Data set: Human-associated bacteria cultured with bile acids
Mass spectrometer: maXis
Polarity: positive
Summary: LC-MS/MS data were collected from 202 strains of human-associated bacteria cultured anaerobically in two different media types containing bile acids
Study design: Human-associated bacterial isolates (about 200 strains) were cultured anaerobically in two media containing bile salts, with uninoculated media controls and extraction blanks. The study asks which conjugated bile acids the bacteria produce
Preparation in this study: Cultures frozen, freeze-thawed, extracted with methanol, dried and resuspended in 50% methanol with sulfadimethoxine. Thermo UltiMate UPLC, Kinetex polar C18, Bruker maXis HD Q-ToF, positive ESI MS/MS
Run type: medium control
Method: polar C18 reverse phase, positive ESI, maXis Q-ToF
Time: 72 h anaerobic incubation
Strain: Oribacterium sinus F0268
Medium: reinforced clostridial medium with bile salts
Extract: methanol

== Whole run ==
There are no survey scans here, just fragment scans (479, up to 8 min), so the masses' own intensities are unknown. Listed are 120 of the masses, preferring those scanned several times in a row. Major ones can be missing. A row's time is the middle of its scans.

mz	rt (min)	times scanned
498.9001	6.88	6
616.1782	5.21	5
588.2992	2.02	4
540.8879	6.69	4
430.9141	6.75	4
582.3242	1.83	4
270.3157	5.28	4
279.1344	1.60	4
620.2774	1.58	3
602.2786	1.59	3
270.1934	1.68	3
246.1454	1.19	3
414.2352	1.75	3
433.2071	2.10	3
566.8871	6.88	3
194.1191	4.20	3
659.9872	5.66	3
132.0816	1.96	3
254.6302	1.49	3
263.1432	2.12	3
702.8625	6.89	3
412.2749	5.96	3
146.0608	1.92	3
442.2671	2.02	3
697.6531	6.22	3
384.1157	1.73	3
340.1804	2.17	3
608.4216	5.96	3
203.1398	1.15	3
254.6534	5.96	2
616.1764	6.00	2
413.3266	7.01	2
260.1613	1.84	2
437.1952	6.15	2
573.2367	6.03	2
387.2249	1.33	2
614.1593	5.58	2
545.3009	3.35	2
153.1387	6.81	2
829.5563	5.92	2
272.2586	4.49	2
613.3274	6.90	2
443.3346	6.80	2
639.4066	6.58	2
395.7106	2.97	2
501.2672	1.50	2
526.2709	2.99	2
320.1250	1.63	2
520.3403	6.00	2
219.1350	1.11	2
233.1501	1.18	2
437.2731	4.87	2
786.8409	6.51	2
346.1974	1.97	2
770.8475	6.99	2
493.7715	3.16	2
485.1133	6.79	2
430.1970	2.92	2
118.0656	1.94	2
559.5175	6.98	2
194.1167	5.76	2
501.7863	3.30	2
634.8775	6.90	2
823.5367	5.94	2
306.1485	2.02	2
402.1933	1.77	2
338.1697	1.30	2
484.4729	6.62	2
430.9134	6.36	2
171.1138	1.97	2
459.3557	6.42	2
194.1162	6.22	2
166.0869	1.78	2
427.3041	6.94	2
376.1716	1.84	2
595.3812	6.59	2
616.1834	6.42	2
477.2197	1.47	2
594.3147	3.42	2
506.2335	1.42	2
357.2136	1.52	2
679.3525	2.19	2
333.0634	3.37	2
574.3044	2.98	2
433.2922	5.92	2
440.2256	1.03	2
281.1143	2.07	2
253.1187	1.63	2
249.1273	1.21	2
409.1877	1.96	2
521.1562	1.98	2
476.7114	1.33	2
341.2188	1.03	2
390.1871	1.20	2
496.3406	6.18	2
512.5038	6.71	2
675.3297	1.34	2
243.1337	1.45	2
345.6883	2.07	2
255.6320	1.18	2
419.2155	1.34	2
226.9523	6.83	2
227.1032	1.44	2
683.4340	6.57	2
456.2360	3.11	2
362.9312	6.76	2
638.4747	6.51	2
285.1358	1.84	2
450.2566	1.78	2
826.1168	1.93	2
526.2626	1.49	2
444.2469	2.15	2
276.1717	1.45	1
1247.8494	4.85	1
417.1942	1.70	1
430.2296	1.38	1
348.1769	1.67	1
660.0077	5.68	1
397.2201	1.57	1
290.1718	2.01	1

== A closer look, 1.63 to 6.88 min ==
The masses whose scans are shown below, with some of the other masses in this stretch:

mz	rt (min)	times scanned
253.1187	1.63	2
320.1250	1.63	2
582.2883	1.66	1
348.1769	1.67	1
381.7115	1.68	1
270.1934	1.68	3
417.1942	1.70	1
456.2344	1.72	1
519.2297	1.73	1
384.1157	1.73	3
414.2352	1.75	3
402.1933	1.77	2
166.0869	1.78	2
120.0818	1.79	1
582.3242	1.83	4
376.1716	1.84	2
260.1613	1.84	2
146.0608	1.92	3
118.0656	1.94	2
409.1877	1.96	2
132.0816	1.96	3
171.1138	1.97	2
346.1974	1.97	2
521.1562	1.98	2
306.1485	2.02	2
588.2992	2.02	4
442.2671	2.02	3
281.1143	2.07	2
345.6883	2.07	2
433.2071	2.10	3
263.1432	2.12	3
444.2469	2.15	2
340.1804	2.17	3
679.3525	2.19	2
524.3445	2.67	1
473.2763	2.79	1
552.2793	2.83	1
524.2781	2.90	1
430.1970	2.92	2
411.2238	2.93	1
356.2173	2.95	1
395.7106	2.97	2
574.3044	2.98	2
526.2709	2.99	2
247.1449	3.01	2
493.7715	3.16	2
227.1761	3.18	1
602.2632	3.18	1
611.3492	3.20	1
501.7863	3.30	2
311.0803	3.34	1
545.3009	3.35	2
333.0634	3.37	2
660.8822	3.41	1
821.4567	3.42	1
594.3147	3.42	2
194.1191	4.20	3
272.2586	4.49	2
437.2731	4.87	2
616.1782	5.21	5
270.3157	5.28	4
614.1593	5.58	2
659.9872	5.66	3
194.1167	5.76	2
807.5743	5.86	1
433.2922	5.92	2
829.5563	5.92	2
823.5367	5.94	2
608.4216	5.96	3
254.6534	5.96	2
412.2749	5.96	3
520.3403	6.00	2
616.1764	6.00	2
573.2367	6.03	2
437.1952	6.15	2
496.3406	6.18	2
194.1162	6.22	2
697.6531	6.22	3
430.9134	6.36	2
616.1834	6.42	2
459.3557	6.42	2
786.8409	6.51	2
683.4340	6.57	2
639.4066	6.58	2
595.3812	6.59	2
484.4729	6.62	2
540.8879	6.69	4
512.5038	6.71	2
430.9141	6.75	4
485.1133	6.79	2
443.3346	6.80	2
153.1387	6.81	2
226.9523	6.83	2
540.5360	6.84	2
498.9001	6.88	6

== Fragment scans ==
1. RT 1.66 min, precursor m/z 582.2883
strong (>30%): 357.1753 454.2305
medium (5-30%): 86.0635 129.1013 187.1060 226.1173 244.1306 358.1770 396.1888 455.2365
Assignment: Best ion formula, uncertain: C25H40N7O9+. A better scan would help confirm this. (p = 0.66).
Peaks:
- 454.2305: C20H32N5O7+
- 396.1888: C17H26N5O6+
- 244.1306: C11H14N7+
Structure candidates for C25H39N7O9 [M+H]+, most likely first:
- 0.10 CC(N)C(=O)NCC(=O)N1CCCC1C(=O)N1CC(O)CC1C(=O)NCC(=O)N1CCCC1C(=O)NC(C)C(=O)O (in silico)
- 0.90 none of these

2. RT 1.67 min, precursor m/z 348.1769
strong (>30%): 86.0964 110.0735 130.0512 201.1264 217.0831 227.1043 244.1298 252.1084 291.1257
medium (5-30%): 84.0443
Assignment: Best ion formula, uncertain: C14H26N3O7+. A better scan would help confirm this. (p = 0.71).
Peaks:
- 252.1084: C9H18NO7+ (loss of C5H8N2)
- 244.1298: C10H18N3O4+
- 227.1043: C13H13N3O+•
- 217.0831: C8H13N2O5+
- 201.1264: C12H15N3+•
- 86.0964: C5H12N+
- 84.0443: C4H6NO+

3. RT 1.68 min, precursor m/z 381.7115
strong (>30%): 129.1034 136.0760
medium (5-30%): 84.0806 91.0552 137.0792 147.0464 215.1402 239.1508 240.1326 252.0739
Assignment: Low-mass fragments fit 136.0760 C8H10NO+, 91.0552 C7H7+, 84.0806 C5H10N+. Commonly read as 136.0760 (tyrosine immonium), though other structures fit.

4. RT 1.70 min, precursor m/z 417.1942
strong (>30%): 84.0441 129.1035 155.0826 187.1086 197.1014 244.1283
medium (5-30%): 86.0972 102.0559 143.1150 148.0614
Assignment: Low-mass fragments fit 102.0559 C4H8NO2+, 86.0972 C5H12N+, 84.0441 C4H6NO+. Commonly read as 86.0972 (leucine or isoleucine immonium), 84.0441 (glutamate or glutamine fragment), though other structures fit.

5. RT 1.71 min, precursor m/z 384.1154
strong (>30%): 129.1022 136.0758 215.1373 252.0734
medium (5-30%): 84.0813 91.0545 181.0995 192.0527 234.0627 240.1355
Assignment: Likely S-N6-succinyladenosine, O=C(O)CC(Nc1ncnc2c1ncn2C1OC(CO)C(O)C1O)C(=O)O (C14H17N5O8, [M+H]+). (p = 0.78). Likely class: Purine nucleosides.
Peaks:
- 252.0734: C9H10N5O4+ (piece *n1cnc2c(NC(CC(=O)O)C(=O)O)ncnc21)
- 240.1355: C11H18N3O3+
- 234.0627: C9H8N5O3+
- 136.0758: C8H10NO+
- 129.1022: C6H13N2O+
- 91.0545: C7H7+
- 84.0813: C5H10N+
Structure candidates for C14H17N5O8 [M+H]+, most likely first:
- 0.78 S-N6-succinyladenosine, O=C(O)CC(Nc1ncnc2c1ncn2C1OC(CO)C(O)C1O)C(=O)O
- 0.22 none of these

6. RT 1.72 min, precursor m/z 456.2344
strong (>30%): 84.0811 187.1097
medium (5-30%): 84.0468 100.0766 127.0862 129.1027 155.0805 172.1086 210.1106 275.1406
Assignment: Low-mass fragments fit 129.1027 C6H13N2O+, 100.0766 C5H10NO+, 84.0811 C5H10N+. Commonly read as 84.0811 (lysine or pipecolate immonium), though other structures fit.

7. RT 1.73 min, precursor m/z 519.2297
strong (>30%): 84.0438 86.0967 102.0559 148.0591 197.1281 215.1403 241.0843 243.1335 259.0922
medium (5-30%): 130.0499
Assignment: C21H35N4O11+; most likely C21H34N4O11 as [M+H]+. No structure assigned. (p = 0.92). Likely class: Polypeptides.
Peaks:
- 259.0922: C10H15N2O6+
- 243.1335: C11H19N2O4+
- 241.0843: C13H11N3O2+•
- 197.1281: C10H17N2O2+
- 130.0499: C5H8NO3+
- 102.0559: C4H8NO2+
- 86.0967: C5H12N+
- 84.0438: C4H6NO+
Structure candidates for C21H34N4O11 [M+H]+, most likely first:
- 0.09 CC(C)CC(NC(=O)C(N)CCC(=O)O)C(=O)NC(CCC(=O)O)C(=O)NC(CCC(=O)O)C(=O)O (in silico)
- 0.04 CCC(C)C(NC(=O)C(N)CCC(=O)O)C(=O)NC(CCC(=O)O)C(=O)NC(CCC(=O)O)C(=O)O (in silico)
- 0.87 none of these

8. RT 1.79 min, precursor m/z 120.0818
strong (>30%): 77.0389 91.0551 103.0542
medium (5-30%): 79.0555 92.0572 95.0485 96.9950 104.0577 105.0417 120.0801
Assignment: The ion is C8H10N+. (p = 1.00).
Peaks:
- 120.0801: C8H10N+ precursor
- 103.0542: C8H7+ (loss of NH3)
- 91.0551: C7H7+ (loss of CH3N)
- 77.0389: C6H5+ (loss of C2H5N)

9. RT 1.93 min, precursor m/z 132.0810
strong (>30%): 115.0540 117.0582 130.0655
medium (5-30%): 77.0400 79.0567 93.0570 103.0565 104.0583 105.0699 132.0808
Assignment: The ion is C9H10N+. (p = 1.00).
Peaks:
- 132.0808: C9H10N+ precursor
- 117.0582: C8H7N+•
- 115.0540: C9H7+ (loss of NH3)
- 105.0699: C8H9+ (loss of HCN)
- 93.0570: C6H7N+•

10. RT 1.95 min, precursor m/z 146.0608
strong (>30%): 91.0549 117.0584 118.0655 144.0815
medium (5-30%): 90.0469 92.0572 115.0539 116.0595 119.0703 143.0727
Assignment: The ion is C9H8NO+. (p = 1.00). Likely class: Indoles and derivatives.
Peaks:
- 118.0655: C8H8N+ (loss of CO)
- 91.0549: C7H7+ (loss of C2HNO)

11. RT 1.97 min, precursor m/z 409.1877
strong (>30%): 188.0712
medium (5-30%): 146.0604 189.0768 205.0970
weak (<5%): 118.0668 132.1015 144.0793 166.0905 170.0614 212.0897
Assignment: The ion is C22H25N4O4+. (p = 0.99). Likely class: Indoles and derivatives.
Peaks:
- 205.0970: C11H13N2O2+
- 188.0712: C11H10NO2+
- 146.0604: C9H8NO+

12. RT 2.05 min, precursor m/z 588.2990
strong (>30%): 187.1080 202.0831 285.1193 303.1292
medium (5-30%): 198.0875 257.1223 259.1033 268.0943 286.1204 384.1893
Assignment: C24H42N7O10+; most likely C24H41N7O10 as [M+H]+. No structure assigned. (p = 0.94). Likely class: Carboxylic acids and derivatives.
Peaks:
- 257.1223: C9H21O8+
- 198.0875: C8H12N3O3+
- 187.1080: C8H15N2O3+

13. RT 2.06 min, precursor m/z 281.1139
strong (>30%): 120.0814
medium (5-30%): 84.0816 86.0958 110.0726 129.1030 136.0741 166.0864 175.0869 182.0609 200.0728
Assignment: Asp-Phe, NC(CC(=O)O)C(=O)NC(Cc1ccccc1)C(=O)O or a close isomer (C13H16N2O5, [M+H]+). (p = 0.93). Likely class: Carboxylic acids and derivatives.
Peaks:
- 182.0609: C12H8NO+
- 175.0869: C10H11N2O+
- 166.0864: C9H12NO2+
- 129.1030: C6H13N2O+
- 120.0814: C8H10N+
- 86.0958: C5H12N+
- 84.0816: C5H10N+

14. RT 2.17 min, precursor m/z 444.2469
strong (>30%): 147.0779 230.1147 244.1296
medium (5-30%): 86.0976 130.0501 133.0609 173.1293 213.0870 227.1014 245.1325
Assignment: C19H34N5O7+; most likely C19H33N5O7 as [M+H]+. No structure assigned. (p = 0.93).
Peaks:
- 244.1296: C10H18N3O4+
- 213.0870: C9H13N2O4+
- 173.1293: C8H17N2O2+
- 133.0609: C4H9N2O3+
- 130.0501: C5H8NO3+

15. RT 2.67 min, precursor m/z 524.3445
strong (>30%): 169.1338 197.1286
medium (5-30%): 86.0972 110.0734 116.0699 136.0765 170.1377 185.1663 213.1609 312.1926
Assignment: C26H46N5O6+; most likely C26H45N5O6 as [M+H]+. No structure assigned. (p = 0.95). Likely class: Polypeptides.
Peaks:
- 312.1926: C15H26N3O4+
- 213.1609: C11H21N2O2+
- 197.1286: C10H17N2O2+
- 169.1338: C9H17N2O+
- 136.0765: C8H10NO+
- 116.0699: C5H10NO2+
- 86.0972: C5H12N+
Structure candidates for C26H45N5O6 [M+H]+, most likely first:
- 0.45 CC(C)CC(NC(=O)C(N)C(C)C)C(=O)N1CCCC1C(=O)NC(C(=O)N1CCCC1C(=O)O)C(C)C
- 0.05 CCC(C)C(NC(=O)C(N)C(C)C)C(=O)N1CCCC1C(=O)NC(C(=O)N1CCCC1C(=O)O)C(C)C (in silico)
- 0.50 none of these

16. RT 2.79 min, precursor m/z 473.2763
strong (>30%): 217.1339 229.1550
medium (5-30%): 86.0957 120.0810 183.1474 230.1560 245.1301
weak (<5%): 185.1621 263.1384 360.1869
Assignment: C25H37N4O5+; most likely C25H36N4O5 as [M+H]+. No structure assigned. (p = 0.96). Likely class: Polypeptides.
Peaks:
- 229.1550: C11H21N2O3+
- 217.1339: C13H17N2O+
- 120.0810: C8H10N+
- 86.0957: C5H12N+
Structure candidates for C25H36N4O5 [M+H]+, most likely first:
- 0.19 CCC(C)C(NC(=O)C1CCCN1C(=O)C(Cc1ccccc1)NC(=O)C1CCCN1)C(=O)O (in silico)
- 0.03 CC(C)CC(NC(=O)C1CCCN1C(=O)C(Cc1ccccc1)NC(=O)C1CCCN1)C(=O)O (in silico)
- 0.78 none of these

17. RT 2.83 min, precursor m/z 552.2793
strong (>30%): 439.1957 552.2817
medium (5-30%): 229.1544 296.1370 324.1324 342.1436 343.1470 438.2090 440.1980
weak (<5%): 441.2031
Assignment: C27H39N5NaO6+; most likely C27H39N5O6 as [M+Na]+. No structure assigned. (p = 0.97). Likely class: Polypeptides.
Peaks:
- 438.2090: C21H29N5NaO4+
- 229.1544: C11H21N2O3+
Structure candidates for C27H39N5O6 [M+Na]+, most likely first:
- 0.48 CCC(C)C(NC(=O)C1CCCN1C(=O)C(Cc1ccccc1)NC(=O)C1CCCN1C(=O)CN)C(=O)O
- 0.11 CC(C)CC(NC(=O)C1CCCN1C(=O)C(Cc1ccccc1)NC(=O)C1CCCN1C(=O)CN)C(=O)O
- 0.41 none of these

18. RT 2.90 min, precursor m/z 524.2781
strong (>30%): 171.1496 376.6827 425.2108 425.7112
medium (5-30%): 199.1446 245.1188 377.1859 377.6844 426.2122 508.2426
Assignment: Low-mass fragments fit 171.1496 C9H19N2O+.

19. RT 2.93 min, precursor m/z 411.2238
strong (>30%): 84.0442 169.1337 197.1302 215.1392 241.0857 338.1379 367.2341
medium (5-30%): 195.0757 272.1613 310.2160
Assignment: Best ion formula, uncertain: C19H31N4O6+. A better scan would help confirm this. (p = 0.77).
Peaks:
- 367.2341: C18H31N4O4+ (loss of CO2)
- 272.1613: C12H22N3O4+
- 215.1392: C10H19N2O3+
- 195.0757: C9H11N2O3+
- 169.1337: C9H17N2O+
- 84.0442: C4H6NO+

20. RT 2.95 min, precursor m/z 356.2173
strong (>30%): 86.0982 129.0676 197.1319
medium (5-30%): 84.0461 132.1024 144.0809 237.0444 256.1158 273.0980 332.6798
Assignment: Best ion formula, uncertain: C17H30N3O5+. A better scan would help confirm this. Much of the strong signal is not assigned to this ion.

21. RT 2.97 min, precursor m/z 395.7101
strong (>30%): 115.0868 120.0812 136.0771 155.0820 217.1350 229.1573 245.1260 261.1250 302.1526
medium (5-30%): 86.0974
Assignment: Low-mass fragments fit 120.0812 C8H10N+, 115.0868 C5H11N2O+, 86.0974 C5H12N+. Commonly read as 120.0812 (phenylalanine immonium), 86.0974 (leucine or isoleucine immonium), though other structures fit.

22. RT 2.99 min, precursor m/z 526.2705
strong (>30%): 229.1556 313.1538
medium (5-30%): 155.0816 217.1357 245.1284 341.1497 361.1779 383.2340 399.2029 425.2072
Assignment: Unknown.

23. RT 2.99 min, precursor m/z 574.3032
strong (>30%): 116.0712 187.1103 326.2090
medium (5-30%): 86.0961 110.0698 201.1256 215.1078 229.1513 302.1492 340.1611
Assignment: Low-mass fragments fit 116.0712 C5H10NO2+, 86.0961 C5H12N+. Commonly read as 86.0961 (leucine or isoleucine immonium), though other structures fit.

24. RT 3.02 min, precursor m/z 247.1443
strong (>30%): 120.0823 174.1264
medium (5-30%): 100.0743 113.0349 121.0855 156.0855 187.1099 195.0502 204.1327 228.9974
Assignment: Best ion formula, uncertain: C14H19N2O2+. Much of the strong signal is not assigned to this ion.

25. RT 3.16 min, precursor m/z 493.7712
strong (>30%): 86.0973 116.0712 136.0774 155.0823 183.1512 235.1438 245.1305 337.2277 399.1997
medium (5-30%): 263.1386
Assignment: Low-mass fragments fit 116.0712 C5H10NO2+, 86.0973 C5H12N+. Commonly read as 86.0973 (leucine or isoleucine immonium), though other structures fit.

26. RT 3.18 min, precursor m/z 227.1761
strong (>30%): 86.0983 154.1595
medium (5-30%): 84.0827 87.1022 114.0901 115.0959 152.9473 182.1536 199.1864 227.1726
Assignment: The ion is C12H23N2O2+. A better scan would help confirm this. Much of the strong signal is not assigned to this ion.

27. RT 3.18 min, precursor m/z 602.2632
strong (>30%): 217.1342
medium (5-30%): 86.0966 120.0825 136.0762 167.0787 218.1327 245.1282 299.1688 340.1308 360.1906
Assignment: C29H40N5O7S+; most likely C29H39N5O7S as [M+H]+. No structure assigned. A better scan would help confirm this. (p = 0.85).
Peaks:
- 245.1282: C14H17N2O2+
- 218.1327: C9H20N3OS+
- 217.1342: C13H17N2O+
- 136.0762: C8H10NO+
- 86.0966: C5H12N+
Structure candidates for C29H39N5O7S [M+H]+, most likely first:
- 0.18 CSCCC(NC(=O)C1CCC(=O)N1)C(=O)N1CCCC1C(=O)NC(Cc1ccccc1)C(=O)N1CCCC1C(=O)O (in silico)
- 0.82 none of these

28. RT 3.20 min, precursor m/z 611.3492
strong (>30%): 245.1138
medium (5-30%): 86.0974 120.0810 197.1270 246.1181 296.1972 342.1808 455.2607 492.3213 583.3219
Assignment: Low-mass fragments fit 120.0810 C8H10N+.

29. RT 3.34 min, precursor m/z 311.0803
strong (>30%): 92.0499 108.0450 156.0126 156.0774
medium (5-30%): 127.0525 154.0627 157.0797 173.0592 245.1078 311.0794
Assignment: Likely Sulfadimethoxine, COc1cc(NS(=O)(=O)c2ccc(N)cc2)nc(OC)n1 (C12H14N4O4S, [M+H]+). (p = 0.77). Likely class: Benzene and substituted derivatives.
Peaks:
- 311.0794: C12H15N4O4S+ precursor
- 156.0774: C6H10N3O2+ (piece *Nc1cc(OC)nc(OC)n1)
- 154.0627: C8H10O3+•
- 108.0450: C6H6NO+
- 92.0499: C6H6N+ (piece *c1ccc(N)cc1)
Structure candidates for C12H14N4O4S [M+H]+, most likely first:
- 0.77 Sulfadimethoxine, COc1cc(NS(=O)(=O)c2ccc(N)cc2)nc(OC)n1
- 0.09 sulphamoprine, COc1cc(OC)nc(NS(=O)(=O)c2ccc(N)cc2)n1
- 0.05 Sulfadoxine, COc1ncnc(NS(=O)(=O)c2ccc(N)cc2)c1OC
- 0.09 none of these

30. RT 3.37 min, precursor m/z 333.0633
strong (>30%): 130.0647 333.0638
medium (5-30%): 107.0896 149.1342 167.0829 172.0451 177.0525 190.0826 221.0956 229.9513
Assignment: Comes out with scan 29, and the two masses fit one molecule, C12H14N4O4S, as [M+H]+ there and [M+Na]+ here. Without that clue: Best ion formula, uncertain: C17H14KN2O3+. Another ion of the same compound would help confirm this.

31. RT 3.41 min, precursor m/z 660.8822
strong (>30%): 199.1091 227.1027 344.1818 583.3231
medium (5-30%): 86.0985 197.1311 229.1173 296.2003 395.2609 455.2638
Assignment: No confident match or formula.

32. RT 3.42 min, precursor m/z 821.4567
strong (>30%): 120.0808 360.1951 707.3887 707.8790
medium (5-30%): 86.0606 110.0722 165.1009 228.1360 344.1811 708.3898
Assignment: Low-mass fragments fit 120.0808 C8H10N+, 86.0606 C4H8NO+. Commonly read as 120.0808 (phenylalanine immonium), though other structures fit.

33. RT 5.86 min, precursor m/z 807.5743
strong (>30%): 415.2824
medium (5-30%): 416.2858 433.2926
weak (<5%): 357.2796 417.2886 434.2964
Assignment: The ion is C48H80NaO8+. (p = 1.00). Likely class: Steroids and steroid derivatives.
Peaks:
- 357.2796: C24H37O2+

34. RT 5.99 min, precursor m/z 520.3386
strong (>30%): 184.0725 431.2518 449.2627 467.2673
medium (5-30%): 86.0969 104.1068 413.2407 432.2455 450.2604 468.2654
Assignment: Level 3: LPC 18:2 | C26H50NO7P | [M+H]+. Double-bond position and branching are not determined.
Peaks:
- 450.2604: C21H41NO7P+ (loss of C5H10)
- 184.0725: C5H15NO4P+
- 104.1068: C5H14NO+
- 86.0969: C5H12N+

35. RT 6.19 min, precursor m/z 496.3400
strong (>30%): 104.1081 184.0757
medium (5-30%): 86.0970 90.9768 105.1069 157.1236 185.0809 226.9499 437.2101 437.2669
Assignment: The ion is C24H51NO7P+. (p = 1.00). Likely class: Glycerophospholipids.
Peaks:
- 437.2669: C21H42O7P+ (loss of C3H9N)
- 184.0757: C12H10NO+
- 86.0970: C5H12N+

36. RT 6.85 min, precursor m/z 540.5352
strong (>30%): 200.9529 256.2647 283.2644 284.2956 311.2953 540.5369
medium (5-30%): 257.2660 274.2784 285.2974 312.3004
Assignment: The ion is C34H70NO3+. (p = 0.99).
Peaks:
- 540.5369: C34H70NO3+ precursor
- 311.2953: C20H39O2+
- 284.2956: C18H38NO+
- 283.2644: C18H35O2+
- 256.2647: C16H34NO+

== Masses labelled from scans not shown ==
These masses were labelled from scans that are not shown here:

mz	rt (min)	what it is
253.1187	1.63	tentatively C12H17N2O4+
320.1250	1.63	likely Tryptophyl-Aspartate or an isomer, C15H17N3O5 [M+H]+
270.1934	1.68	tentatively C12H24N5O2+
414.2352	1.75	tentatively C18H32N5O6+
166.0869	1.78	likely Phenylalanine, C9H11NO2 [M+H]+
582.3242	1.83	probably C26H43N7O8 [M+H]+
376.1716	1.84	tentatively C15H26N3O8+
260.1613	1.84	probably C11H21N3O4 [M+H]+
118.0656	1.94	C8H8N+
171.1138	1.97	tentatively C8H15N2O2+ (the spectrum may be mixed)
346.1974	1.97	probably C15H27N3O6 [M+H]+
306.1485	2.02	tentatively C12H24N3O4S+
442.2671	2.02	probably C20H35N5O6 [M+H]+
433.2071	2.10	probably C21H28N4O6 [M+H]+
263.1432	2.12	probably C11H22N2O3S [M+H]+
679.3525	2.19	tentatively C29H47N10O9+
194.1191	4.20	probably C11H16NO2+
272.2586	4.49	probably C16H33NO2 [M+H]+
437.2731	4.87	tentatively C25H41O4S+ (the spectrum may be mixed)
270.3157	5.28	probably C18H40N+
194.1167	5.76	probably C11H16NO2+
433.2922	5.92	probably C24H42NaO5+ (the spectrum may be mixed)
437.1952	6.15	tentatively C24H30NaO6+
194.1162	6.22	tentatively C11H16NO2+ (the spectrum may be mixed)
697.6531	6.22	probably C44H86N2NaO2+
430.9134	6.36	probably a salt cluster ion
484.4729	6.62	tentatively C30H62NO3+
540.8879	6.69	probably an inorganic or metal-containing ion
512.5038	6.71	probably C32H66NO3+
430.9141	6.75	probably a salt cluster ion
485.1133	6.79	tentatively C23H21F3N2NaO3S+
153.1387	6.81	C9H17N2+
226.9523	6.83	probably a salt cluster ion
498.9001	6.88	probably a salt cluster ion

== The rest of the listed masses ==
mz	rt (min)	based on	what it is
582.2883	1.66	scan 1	tentatively C25H40N7O9+
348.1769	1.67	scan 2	tentatively C14H26N3O7+
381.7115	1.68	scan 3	unknown
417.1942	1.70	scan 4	unknown
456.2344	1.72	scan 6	unknown
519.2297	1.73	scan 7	probably C21H34N4O11 [M+H]+
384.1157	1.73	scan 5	likely S-N6-succinyladenosine, C14H17N5O8 [M+H]+
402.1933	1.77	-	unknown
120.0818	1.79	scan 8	C8H10N+
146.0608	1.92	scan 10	C9H8NO+
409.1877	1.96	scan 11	C22H25N4O4+
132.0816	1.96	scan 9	C9H10N+
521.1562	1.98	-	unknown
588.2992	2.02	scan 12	probably C24H41N7O10 [M+H]+
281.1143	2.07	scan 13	Asp-Phe or an isomer, C13H16N2O5 [M+H]+
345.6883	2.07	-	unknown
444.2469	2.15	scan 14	probably C19H33N5O7 [M+H]+
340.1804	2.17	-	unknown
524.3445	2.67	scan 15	probably C26H45N5O6 [M+H]+
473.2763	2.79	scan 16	probably C25H36N4O5 [M+H]+
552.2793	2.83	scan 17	probably C27H39N5O6 [M+Na]+
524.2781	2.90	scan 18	unknown
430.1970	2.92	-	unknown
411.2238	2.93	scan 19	tentatively C19H31N4O6+
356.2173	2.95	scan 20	tentatively C17H30N3O5+ (the spectrum may be mixed)
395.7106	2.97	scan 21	unknown
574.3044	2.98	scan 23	unknown
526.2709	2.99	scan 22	unknown
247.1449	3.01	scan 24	tentatively C14H19N2O2+ (the spectrum may be mixed)
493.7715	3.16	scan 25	unknown
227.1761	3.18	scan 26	probably C12H23N2O2+ (the spectrum may be mixed)
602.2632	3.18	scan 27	probably C29H39N5O7S [M+H]+
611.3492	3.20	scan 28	unknown
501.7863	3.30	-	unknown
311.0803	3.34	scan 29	likely Sulfadimethoxine, C12H14N4O4S [M+H]+, often an added standard
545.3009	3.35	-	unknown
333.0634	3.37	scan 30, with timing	tentatively C17H14KN2O3+, though it may just be [M+Na]+ of the molecule that gives 311.0803 (likely Sulfadimethoxine), often an added standard
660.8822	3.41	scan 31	unknown
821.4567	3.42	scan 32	unknown
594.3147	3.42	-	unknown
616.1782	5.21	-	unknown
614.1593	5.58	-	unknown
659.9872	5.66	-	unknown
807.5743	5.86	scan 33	C48H80NaO8+
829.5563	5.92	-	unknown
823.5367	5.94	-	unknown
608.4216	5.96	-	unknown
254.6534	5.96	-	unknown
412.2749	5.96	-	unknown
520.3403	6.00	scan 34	LPC 18:2, C26H50NO7P [M+H]+
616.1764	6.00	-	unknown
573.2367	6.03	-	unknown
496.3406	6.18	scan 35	C24H51NO7P+
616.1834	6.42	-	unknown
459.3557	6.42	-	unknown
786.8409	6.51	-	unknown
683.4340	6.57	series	probably a PEG-type polymer or detergent, one of a series 44.026 Da apart in neutral mass
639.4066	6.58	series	probably a PEG-type polymer or detergent, one of a series 44.026 Da apart in neutral mass
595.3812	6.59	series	probably a PEG-type polymer or detergent, one of a series 44.026 Da apart in neutral mass
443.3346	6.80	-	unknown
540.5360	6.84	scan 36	C34H70NO3+